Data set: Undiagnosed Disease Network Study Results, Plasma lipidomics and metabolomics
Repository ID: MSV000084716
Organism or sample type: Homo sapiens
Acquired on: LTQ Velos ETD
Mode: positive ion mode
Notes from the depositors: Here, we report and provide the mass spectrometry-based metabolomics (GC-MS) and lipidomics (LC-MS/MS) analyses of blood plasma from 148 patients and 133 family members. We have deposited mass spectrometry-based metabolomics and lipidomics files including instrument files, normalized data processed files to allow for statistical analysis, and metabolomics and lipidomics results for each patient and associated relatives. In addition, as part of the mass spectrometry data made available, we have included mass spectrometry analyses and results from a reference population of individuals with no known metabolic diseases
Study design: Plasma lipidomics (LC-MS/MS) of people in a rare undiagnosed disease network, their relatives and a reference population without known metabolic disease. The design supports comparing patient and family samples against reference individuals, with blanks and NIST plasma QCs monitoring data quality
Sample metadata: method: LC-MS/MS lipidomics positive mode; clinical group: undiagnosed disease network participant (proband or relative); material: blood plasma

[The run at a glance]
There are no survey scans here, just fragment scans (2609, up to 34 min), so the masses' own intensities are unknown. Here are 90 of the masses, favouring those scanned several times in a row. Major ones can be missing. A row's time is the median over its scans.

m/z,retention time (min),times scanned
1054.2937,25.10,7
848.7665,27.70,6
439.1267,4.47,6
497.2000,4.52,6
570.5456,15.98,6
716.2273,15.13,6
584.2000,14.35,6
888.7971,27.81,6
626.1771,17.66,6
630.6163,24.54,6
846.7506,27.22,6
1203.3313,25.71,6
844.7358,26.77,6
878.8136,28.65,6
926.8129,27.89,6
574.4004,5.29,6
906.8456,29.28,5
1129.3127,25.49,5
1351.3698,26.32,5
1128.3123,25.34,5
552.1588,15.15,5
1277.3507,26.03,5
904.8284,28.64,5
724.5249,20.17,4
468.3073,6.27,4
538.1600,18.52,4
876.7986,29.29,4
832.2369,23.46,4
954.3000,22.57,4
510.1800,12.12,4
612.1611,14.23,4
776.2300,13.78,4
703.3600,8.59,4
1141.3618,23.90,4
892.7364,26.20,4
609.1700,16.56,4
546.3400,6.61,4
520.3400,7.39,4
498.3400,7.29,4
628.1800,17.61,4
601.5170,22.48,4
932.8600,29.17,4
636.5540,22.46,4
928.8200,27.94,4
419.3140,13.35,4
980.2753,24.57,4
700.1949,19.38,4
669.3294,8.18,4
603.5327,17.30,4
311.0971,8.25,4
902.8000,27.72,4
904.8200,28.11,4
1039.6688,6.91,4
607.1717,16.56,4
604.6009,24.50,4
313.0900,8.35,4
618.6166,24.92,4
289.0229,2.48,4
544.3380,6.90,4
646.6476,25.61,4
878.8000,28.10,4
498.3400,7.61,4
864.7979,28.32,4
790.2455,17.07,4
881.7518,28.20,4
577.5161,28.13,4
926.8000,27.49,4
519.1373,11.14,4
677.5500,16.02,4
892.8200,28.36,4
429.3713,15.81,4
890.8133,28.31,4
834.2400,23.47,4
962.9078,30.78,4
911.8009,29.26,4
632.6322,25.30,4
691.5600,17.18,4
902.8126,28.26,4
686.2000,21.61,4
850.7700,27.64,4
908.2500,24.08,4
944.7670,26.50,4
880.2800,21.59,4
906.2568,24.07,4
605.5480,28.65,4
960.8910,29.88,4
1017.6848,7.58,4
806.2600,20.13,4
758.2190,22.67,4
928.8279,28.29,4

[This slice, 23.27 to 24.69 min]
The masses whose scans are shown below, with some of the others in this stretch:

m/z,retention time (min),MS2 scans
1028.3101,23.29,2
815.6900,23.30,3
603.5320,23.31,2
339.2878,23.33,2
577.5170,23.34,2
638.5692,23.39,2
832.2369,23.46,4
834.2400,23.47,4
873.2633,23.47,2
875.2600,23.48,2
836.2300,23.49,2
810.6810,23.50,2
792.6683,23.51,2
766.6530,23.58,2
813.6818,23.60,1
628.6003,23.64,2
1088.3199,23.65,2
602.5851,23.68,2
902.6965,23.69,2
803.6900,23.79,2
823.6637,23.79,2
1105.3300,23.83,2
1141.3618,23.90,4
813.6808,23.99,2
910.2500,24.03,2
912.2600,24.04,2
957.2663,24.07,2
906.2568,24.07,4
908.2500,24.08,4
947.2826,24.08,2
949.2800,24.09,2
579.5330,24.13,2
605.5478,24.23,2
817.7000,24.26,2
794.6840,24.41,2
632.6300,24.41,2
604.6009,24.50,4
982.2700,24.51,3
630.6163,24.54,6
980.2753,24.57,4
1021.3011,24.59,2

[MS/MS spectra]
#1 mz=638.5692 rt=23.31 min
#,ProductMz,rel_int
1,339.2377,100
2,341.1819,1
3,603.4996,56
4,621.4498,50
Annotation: Tentative composition C39H76NO5+. This scan alone may not settle the call. Much of the strong signal is not assigned to this ion.

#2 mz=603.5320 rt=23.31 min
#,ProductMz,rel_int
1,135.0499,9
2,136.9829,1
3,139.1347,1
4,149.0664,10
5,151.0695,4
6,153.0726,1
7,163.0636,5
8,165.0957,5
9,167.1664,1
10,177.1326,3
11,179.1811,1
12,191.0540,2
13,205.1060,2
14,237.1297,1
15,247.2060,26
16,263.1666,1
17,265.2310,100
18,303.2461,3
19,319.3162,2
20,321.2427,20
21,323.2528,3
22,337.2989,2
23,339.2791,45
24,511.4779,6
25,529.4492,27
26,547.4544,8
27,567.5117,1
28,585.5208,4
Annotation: Tentative composition C39H71O4+. This scan alone may not settle the call. Much of the strong signal is not assigned to this ion.

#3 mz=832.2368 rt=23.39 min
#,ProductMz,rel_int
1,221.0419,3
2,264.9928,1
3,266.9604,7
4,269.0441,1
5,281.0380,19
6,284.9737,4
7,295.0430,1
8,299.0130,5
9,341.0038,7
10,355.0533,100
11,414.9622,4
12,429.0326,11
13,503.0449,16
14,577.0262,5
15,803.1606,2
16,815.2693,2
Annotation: Reads as siloxane background ion. This scan alone may not settle the call.

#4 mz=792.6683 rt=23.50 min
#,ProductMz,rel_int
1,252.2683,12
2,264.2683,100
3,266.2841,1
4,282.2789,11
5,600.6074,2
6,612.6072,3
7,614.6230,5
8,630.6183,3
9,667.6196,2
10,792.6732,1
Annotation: Probably HexCer 42:2;O2, C48H91NO8, as [M+H-H2O]+.

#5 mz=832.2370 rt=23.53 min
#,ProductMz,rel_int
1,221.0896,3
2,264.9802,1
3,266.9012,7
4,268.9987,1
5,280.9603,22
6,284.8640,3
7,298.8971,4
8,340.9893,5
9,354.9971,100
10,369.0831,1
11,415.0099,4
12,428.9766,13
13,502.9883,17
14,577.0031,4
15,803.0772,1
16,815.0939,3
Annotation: Reads as siloxane background ion. This scan alone may not settle the call.

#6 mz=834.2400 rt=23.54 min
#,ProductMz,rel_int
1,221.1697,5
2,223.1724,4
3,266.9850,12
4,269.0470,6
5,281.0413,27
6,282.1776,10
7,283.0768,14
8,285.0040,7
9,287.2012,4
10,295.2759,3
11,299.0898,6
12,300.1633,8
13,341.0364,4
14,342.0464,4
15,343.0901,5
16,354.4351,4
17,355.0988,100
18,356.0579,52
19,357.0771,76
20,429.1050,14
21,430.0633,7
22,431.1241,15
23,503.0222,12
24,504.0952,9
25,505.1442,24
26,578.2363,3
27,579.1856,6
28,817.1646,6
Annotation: Reads as siloxane background ion. This scan alone may not settle the call.

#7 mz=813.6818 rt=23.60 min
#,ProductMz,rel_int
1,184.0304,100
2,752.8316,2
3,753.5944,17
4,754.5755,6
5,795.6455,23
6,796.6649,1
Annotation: A weak lead: SM 42:2;O2, C47H93N2O6P, [M+H]+. This scan alone may not settle the call.

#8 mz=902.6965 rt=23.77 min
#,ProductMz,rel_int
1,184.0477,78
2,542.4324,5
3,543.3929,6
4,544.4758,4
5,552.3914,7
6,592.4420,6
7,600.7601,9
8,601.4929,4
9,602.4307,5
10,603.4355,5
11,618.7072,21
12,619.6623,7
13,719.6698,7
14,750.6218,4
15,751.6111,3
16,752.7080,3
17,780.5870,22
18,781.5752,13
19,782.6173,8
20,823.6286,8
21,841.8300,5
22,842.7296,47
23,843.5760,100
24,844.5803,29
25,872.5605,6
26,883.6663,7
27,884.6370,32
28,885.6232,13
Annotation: Tentative composition C54H97NO7P+. This scan alone may not settle the call.

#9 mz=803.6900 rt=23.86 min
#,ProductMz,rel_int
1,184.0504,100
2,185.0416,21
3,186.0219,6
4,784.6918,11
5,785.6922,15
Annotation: Tentative composition C46H94N2O6P+. The selected precursor is its M+2 isotope peak.

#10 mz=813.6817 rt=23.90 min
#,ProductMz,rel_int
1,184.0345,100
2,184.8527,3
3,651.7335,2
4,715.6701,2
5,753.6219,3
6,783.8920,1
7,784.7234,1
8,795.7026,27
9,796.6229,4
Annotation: Tentative composition C47H94N2O6P+. Much of the strong signal is not assigned to this ion.

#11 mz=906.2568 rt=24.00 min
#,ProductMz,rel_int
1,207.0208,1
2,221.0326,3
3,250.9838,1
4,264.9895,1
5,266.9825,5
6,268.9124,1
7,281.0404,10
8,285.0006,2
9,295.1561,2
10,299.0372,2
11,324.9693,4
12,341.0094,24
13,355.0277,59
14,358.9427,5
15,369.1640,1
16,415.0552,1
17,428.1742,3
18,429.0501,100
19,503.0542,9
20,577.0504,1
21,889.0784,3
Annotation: Reads as siloxane background ion. This scan alone may not settle the call.

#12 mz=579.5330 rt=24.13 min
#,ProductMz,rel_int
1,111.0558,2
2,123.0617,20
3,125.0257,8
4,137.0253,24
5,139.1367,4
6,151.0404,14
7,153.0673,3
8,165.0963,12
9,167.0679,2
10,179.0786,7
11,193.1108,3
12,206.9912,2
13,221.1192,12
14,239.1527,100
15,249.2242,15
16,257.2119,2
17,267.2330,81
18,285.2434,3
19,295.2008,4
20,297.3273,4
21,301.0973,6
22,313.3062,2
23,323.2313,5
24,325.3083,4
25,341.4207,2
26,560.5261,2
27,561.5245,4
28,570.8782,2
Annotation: Composition C37H71O4+; not identified further. This scan alone may not settle the call.

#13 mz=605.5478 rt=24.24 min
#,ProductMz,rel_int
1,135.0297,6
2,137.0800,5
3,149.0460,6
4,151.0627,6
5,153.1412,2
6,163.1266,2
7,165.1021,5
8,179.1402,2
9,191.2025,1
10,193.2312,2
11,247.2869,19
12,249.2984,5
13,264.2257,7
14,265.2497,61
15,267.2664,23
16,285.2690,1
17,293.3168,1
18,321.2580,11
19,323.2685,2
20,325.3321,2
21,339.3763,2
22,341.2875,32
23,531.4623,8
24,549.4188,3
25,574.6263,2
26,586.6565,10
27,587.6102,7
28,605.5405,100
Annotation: By mass alone: 165.1021 C9H13N2O+, 135.0297 C5H3N4O+. Formula: undetermined. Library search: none.

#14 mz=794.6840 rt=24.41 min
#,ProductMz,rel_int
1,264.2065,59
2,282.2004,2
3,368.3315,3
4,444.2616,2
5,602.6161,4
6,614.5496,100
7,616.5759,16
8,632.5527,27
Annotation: Likely formula C48H93NO8 ([M+H-H2O]+, ion C48H92NO7+). This scan alone may not settle the call.

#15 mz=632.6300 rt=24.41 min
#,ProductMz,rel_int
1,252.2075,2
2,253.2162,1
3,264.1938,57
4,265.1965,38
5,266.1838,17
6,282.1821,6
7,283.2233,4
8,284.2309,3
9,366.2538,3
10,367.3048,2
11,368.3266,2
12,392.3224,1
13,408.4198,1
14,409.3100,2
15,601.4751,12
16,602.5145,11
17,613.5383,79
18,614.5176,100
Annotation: Composition C42H82NO2+; not identified further. This scan alone may not settle the call. Much of the strong signal is not assigned to this ion.

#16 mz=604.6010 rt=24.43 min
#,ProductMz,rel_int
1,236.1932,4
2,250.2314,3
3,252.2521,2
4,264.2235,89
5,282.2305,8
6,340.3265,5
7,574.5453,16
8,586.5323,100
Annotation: Tentative composition C40H78NO2+. This scan alone may not settle the call. Much of the strong signal is not assigned to this ion.

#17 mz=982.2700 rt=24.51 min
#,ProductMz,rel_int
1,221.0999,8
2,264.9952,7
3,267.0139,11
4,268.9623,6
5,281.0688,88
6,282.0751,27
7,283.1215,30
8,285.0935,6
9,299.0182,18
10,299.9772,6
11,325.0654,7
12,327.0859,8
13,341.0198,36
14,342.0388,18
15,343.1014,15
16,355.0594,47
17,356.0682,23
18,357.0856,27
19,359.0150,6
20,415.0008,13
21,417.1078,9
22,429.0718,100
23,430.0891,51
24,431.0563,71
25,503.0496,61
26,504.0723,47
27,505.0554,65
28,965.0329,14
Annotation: Reads as siloxane background ion. This scan alone may not settle the call.

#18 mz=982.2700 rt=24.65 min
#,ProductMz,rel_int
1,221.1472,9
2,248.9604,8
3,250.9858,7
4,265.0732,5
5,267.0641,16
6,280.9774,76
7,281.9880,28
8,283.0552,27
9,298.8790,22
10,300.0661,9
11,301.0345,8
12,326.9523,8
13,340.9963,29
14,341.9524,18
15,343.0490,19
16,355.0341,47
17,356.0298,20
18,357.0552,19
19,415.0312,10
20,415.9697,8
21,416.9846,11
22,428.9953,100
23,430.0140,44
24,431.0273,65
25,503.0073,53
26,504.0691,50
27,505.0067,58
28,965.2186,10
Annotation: Reads as siloxane background ion. This scan alone may not settle the call.

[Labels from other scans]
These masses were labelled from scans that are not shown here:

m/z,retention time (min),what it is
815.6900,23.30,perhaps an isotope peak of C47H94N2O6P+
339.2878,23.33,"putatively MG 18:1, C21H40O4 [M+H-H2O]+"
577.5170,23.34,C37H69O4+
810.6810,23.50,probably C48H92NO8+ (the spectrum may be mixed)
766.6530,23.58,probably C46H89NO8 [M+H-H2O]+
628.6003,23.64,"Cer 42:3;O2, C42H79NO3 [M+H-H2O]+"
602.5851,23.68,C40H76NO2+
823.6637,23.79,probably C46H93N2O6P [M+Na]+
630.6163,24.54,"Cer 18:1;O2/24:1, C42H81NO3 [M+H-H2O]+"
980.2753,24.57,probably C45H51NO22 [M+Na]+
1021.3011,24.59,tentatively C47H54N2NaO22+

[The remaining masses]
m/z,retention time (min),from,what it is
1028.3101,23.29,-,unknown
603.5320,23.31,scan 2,tentatively C39H71O4+ (the spectrum may be mixed)
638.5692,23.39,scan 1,tentatively C39H76NO5+ (the spectrum may be mixed)
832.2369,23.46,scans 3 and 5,probably a siloxane background ion
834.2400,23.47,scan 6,probably a siloxane background ion
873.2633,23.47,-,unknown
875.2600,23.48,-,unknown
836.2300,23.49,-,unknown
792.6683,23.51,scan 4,"likely HexCer 42:2;O2, C48H91NO8 [M+H-H2O]+"
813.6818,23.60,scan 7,"tentatively SM 42:2;O2, C47H93N2O6P [M+H]+"
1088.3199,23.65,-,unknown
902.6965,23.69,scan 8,tentatively C54H97NO7P+
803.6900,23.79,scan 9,perhaps an isotope peak of C46H94N2O6P+
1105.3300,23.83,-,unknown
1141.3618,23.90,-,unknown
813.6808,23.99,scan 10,tentatively C47H94N2O6P+ (the spectrum may be mixed)
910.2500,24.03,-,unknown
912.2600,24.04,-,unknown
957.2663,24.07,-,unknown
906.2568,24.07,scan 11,probably a siloxane background ion
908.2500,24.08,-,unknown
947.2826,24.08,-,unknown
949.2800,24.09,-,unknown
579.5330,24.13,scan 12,probably C37H71O4+
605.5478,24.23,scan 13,unknown
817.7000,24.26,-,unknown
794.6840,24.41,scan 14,probably C48H93NO8 [M+H-H2O]+
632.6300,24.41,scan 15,probably C42H82NO2+ (the spectrum may be mixed)
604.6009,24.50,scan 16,tentatively C40H78NO2+ (the spectrum may be mixed)
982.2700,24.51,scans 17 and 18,probably a siloxane background ion